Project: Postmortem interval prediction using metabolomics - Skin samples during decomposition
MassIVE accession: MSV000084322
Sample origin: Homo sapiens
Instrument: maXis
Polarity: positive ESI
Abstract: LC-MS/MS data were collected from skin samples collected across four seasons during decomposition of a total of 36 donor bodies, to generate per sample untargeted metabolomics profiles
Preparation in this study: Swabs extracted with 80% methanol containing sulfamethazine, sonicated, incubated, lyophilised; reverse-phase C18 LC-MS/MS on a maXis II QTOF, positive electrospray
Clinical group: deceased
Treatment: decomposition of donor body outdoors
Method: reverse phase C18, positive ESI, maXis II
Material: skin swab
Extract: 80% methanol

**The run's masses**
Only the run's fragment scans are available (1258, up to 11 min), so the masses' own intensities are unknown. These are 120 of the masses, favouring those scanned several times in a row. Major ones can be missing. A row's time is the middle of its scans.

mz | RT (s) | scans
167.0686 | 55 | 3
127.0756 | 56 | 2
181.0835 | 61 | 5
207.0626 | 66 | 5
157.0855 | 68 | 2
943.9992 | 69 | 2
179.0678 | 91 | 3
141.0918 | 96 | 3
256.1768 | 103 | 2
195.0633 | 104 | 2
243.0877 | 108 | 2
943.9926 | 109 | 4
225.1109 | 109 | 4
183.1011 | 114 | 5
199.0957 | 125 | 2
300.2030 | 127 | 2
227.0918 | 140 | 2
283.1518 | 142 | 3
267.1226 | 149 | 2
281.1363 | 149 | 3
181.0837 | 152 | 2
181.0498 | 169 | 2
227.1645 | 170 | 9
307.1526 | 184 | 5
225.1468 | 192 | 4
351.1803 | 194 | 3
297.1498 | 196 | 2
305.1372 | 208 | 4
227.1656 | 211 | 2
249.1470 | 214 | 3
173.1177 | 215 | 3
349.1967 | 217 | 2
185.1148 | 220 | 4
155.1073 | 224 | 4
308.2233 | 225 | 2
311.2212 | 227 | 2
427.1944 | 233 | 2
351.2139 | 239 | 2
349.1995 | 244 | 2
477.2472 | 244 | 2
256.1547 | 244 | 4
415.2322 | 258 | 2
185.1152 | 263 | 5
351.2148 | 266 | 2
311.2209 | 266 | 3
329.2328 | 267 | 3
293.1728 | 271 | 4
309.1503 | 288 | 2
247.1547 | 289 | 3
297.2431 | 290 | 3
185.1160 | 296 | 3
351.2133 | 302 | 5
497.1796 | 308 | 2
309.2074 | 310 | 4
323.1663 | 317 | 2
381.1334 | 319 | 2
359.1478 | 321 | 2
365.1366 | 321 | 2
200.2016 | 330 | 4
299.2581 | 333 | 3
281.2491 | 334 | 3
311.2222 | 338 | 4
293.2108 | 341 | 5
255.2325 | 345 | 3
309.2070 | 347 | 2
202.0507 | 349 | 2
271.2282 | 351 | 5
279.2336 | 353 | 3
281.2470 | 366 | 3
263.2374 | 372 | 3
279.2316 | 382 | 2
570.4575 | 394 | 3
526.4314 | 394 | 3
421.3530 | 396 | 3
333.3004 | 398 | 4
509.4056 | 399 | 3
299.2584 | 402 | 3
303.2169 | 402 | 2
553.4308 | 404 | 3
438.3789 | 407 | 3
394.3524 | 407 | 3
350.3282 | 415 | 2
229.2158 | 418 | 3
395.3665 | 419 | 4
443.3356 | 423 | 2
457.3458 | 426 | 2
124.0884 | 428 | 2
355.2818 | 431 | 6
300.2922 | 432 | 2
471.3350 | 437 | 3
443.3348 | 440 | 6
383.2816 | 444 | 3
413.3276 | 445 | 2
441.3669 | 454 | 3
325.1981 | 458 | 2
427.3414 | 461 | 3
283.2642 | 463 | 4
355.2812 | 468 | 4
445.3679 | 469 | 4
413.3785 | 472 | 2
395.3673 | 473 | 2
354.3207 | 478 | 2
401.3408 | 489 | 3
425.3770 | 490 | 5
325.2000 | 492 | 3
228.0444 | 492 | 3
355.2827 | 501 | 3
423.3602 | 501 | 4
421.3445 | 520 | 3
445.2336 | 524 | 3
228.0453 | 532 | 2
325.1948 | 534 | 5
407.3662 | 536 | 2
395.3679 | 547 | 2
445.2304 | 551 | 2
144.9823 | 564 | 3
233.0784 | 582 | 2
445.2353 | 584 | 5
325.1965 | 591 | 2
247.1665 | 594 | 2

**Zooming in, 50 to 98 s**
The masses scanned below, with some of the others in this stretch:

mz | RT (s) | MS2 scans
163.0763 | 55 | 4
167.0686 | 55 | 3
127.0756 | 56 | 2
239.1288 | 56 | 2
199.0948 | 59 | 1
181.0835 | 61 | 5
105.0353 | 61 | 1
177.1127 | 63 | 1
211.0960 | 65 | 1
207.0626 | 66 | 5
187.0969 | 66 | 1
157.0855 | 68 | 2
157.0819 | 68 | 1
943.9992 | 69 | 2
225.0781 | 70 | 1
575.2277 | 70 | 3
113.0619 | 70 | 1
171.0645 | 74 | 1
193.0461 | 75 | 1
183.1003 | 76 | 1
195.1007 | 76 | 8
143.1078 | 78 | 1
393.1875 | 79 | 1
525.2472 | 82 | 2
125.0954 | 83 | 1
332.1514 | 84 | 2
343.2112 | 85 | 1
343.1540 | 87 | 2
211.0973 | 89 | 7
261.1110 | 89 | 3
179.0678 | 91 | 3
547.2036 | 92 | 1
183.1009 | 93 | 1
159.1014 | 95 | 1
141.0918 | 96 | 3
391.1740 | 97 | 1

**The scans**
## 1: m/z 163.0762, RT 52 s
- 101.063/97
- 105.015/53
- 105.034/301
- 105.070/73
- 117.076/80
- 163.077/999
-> Ion formula probably C10H11O2+. Confidence 0.55.
Ranked candidates for C10H10O2 [M+H]+: Benzoylacetone, CC(=O)CC(=O)c1ccccc1, p=0.25 | oxetan-2-yl(phenyl)methanone, O=C(c1ccccc1)C1CCO1, p=0.05 | Allyl benzoate, C=CCOC(=O)c1ccccc1, p=0.04 | not listed, p=0.66
Peaks: 163.077 C10H11O2+ (precursor) | 105.070 C8H9+ loss of C2H2O2 | 105.034 C7H5O+ loss of C3H6O

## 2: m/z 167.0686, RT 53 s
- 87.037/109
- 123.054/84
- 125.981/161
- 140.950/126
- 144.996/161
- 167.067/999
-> Ion formula probably C5H7N6O+. A better scan would help confirm this.

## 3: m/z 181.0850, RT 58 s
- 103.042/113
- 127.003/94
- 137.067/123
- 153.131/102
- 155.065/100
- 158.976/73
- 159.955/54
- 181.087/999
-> Ion formula probably C10H13O3+. A better scan would help confirm this.

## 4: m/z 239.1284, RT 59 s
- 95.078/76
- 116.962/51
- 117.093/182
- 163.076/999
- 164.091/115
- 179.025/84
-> C13H19O4+; most likely C13H18O4 as [M+H]+. No structure assigned. Confidence 0.86. Class: Benzene and substituted derivatives. A better scan would help confirm this.
Ranked candidates for C13H18O4 [M+H]+: 1-(2-hydroxypropoxy)propan-2-yl benzoate, CC(O)COCC(C)OC(=O)c1ccccc1, p=0.29 | 3-(3-hydroxypropoxy)propyl benzoate, O=C(OCCCOCCCO)c1ccccc1, p=0.10 | 2-(2-hydroxypropoxy)propyl benzoate, CC(O)COC(C)COC(=O)c1ccccc1, p=0.05 | 1-(1-hydroxypropan-2-yloxy)propan-2-yl benzoate, CC(CO)OCC(C)OC(=O)c1ccccc1, p=0.05 | 2-(1-hydroxypropan-2-yloxy)propyl benzoate, CC(CO)OC(C)COC(=O)c1ccccc1, p=0.03 | not listed, p=0.48
Peaks: 163.076 C10H11O2+ loss of C3H8O2 | 117.093 C6H13O2+

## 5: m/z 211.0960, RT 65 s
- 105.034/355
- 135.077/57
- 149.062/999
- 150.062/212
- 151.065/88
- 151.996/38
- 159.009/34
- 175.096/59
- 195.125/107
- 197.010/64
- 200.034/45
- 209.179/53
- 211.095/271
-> The ion is C11H15O4+. A better scan would help confirm this. Some main peaks are unassigned, so the spectrum may be mixed.

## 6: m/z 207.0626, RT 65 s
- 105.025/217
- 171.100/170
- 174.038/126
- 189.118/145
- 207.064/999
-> Ion formula probably C9H12NaO4+. A better scan would help confirm this.

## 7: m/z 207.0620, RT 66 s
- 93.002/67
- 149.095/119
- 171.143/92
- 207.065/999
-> Ion formula probably C9H12NaO4+. A better scan would help confirm this.

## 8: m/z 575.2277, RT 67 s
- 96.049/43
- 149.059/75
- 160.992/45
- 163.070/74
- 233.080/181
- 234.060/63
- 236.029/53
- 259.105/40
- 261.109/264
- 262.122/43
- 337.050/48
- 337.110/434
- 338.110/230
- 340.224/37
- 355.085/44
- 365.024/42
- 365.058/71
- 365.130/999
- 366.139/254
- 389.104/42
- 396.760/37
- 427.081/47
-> C31H36NaO9+; most likely C31H36O9 as [M+Na]+. No structure assigned. Some main peaks are unassigned, so the spectrum may be mixed.

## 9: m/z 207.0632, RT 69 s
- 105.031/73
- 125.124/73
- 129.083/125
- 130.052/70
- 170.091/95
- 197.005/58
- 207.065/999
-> Ion formula probably C9H12NaO4+. A better scan would help confirm this.

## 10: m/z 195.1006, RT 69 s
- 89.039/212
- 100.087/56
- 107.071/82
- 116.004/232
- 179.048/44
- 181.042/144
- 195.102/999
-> Ion formula probably C11H15O3+. A better scan would help confirm this.

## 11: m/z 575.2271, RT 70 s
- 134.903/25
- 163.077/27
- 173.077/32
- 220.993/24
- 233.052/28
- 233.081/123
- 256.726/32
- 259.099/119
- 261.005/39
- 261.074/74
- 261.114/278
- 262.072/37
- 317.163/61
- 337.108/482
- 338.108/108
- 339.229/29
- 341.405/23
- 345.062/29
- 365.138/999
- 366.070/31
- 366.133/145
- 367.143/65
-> C31H36NaO9+; most likely C31H36O9 as [M+Na]+. No structure assigned. Confidence 0.77.
Peaks: 317.163 C15H25O7+ | 261.114 C15H17O4+ | 259.099 C15H15O4+ | 233.081 C13H13O4+

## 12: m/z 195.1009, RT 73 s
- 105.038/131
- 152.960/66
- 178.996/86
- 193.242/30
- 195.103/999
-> Ion formula probably C11H15O3+. A better scan would help confirm this.

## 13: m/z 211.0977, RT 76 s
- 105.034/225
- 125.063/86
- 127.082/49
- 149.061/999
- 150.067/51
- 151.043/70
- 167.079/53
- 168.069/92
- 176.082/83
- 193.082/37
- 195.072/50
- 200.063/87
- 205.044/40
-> [M+H]+ of C11H14O4, probably 2-(2-Hydroxyethoxy)ethyl benzoate, O=C(OCCOCCO)c1ccccc1. Confidence 0.71. Class: Benzene and substituted derivatives. A better scan would help confirm this.
Ranked candidates for C11H14O4 [M+H]+: 2-(2-Hydroxyethoxy)ethyl benzoate, O=C(OCCOCCO)c1ccccc1, p=0.71 | not listed, p=0.29
Peaks: 149.061 C9H9O2+ loss of C2H6O2 | 105.034 C7H5O+ benzoyl

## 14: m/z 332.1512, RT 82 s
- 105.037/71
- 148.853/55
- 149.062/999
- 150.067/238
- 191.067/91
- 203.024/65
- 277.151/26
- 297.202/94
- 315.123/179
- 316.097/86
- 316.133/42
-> Ion formula probably C18H22NO5+. A better scan would help confirm this. Some main peaks are unassigned, so the spectrum may be mixed.

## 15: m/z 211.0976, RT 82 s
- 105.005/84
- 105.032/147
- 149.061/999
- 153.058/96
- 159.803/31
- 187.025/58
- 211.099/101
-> [M+H]+ of C11H14O4; best candidate, uncertain: 2-(2-Hydroxyethoxy)ethyl benzoate, O=C(OCCOCCO)c1ccccc1. Confidence 0.60.
Ranked candidates for C11H14O4 [M+H]+: 2-(2-Hydroxyethoxy)ethyl benzoate, O=C(OCCOCCO)c1ccccc1, p=0.60 | not listed, p=0.40
Peaks: 149.061 C9H9O2+ loss of C2H6O2

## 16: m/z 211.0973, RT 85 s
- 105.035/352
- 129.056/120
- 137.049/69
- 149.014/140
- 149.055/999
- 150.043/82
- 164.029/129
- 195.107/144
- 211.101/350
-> Ion formula probably C11H15O4+. Some main peaks are unassigned, so the spectrum may be mixed.

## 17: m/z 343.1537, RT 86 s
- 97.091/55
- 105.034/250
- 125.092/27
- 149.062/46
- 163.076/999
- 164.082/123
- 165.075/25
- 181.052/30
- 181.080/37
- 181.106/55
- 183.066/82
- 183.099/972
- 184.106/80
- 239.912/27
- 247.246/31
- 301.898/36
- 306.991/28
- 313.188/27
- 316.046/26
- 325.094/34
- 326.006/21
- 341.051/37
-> [M+H]+ of C20H22O5; a weak lead is Di(propylene glycol) dibenzoate, CC(COCC(C)OC(=O)c1ccccc1)OC(=O)c1ccccc1 or something close to it. Confidence 0.61.
Ranked candidates for C20H22O5 [M+H]+: Di(propylene glycol) dibenzoate, CC(COCC(C)OC(=O)c1ccccc1)OC(=O)c1ccccc1, p=0.31 | 2-(2-benzoyloxypropoxy)propyl benzoate, CC(COC(=O)c1ccccc1)OCC(C)OC(=O)c1ccccc1, p=0.20 | 3-(3-benzoyloxypropoxy)propyl benzoate, O=C(OCCCOCCCOC(=O)c1ccccc1)c1ccccc1, p=0.10 | 3-(2-benzoyloxypropoxy)propyl benzoate, CC(COCCCOC(=O)c1ccccc1)OC(=O)c1ccccc1, p=0.04 | not listed, p=0.35
Peaks: 183.066 C9H11O4+ | 163.076 C10H11O2+ | 105.034 C7H5O+

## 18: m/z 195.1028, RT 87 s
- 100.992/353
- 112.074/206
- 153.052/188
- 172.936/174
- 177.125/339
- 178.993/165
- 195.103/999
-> Ion formula probably C11H15O3+. A better scan would help confirm this.

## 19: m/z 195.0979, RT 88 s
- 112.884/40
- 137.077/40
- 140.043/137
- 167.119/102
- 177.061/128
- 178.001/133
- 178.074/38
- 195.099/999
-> [M+Na]+ of C9H16O3; best candidate, uncertain: Butyl levulinate, CCCCOC(=O)CCC(C)=O.

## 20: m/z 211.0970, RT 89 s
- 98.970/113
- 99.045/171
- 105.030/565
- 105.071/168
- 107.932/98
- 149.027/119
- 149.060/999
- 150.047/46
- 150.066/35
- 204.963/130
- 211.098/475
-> [M+H]+ of C11H14O4, probably 2-(2-Hydroxyethoxy)ethyl benzoate, O=C(OCCOCCO)c1ccccc1. A better scan would help confirm this. Confidence 0.70.
Ranked candidates for C11H14O4 [M+H]+: 2-(2-Hydroxyethoxy)ethyl benzoate, O=C(OCCOCCO)c1ccccc1, p=0.70 | not listed, p=0.30
Peaks: 211.098 C11H15O4+ (precursor) | 149.060 C9H9O2+ loss of C2H6O2 | 105.071 C8H9+ | 99.045 C5H7O2+

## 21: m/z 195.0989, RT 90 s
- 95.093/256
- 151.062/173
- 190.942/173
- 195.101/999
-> Ion formula probably C11H15O3+. A better scan would help confirm this.

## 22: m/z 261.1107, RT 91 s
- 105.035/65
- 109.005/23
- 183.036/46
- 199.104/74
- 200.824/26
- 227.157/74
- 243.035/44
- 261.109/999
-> The ion is C13H18NaO4+. Another ion of the same compound would help confirm this.

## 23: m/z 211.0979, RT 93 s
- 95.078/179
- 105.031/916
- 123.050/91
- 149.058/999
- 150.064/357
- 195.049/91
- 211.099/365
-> Ion formula probably C11H15O4+. A better scan would help confirm this. Some main peaks are unassigned, so the spectrum may be mixed.

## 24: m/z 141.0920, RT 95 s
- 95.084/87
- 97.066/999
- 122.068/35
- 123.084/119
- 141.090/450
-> Ion formula probably C8H13O2+. Confidence 0.90.
Peaks: 141.090 C8H13O2+ (precursor) | 97.066 C6H9O+ loss of C2H4O | 95.084 C7H11+ loss of CH2O2

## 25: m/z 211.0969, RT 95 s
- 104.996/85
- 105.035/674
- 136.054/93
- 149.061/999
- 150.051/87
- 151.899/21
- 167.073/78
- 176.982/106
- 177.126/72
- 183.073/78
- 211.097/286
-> [M+H]+ of C11H14O4; best candidate, uncertain: 2-(2-Hydroxyethoxy)ethyl benzoate, O=C(OCCOCCO)c1ccccc1. Confidence 0.60.
Ranked candidates for C11H14O4 [M+H]+: 2-(2-Hydroxyethoxy)ethyl benzoate, O=C(OCCOCCO)c1ccccc1, p=0.60 | not listed, p=0.40
Peaks: 211.097 C11H15O4+ (precursor) | 149.061 C9H9O2+ loss of C2H6O2 | 105.035 C7H5O+

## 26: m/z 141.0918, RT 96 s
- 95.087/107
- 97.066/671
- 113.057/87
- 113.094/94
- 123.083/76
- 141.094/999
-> Ranked ion formulas (unconfirmed): C8H13O2+ 0.69. Under C8H13O2+: assigned ions: 97.066 C6H9O+, 95.087 C7H11+. Losses from the precursor: CH2O2 to 95.087.

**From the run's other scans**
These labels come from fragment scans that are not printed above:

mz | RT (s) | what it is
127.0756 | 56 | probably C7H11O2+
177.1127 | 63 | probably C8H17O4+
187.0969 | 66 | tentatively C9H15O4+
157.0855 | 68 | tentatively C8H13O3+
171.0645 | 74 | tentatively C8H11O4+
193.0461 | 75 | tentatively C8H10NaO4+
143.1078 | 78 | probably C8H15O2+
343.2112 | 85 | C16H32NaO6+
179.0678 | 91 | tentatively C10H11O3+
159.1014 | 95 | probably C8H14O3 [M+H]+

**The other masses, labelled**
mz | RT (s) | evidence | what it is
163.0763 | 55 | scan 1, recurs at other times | tentatively C10H11O2+ (perhaps background, or a peak's tail)
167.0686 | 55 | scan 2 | tentatively C5H7N6O+
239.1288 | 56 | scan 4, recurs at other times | probably C13H18O4 [M+H]+ (perhaps background, or a peak's tail)
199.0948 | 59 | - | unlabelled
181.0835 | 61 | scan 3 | tentatively C10H13O3+
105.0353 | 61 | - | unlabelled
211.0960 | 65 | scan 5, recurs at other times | probably C11H15O4+ (the spectrum may be mixed) (perhaps background, or a peak's tail)
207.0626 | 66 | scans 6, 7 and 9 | tentatively C9H12NaO4+
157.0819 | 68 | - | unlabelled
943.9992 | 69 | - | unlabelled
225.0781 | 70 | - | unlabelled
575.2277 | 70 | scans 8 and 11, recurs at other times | probably C31H36O9 [M+Na]+ (the spectrum may be mixed) (perhaps background, or a peak's tail)
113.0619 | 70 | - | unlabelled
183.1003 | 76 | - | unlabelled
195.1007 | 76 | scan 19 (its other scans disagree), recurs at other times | tentatively Butyl levulinate, C9H16O3 [M+Na]+ (perhaps background, or a peak's tail)
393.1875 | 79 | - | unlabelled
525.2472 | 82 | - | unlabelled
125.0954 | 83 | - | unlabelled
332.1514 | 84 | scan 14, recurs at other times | tentatively C18H22NO5+ (the spectrum may be mixed) (perhaps background, or a peak's tail)
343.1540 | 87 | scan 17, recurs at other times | tentatively Di(propylene glycol) dibenzoate or an isomer, C20H22O5 [M+H]+, usually a lab contaminant (perhaps background, or a peak's tail)
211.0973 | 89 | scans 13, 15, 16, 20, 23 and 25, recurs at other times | likely 2-(2-Hydroxyethoxy)ethyl benzoate, C11H14O4 [M+H]+, usually a lab contaminant (perhaps background, or a peak's tail)
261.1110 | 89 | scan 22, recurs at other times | probably C13H18NaO4+ (perhaps background, or a peak's tail)
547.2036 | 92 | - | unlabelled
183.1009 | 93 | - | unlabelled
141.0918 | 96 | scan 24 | tentatively C8H13O2+
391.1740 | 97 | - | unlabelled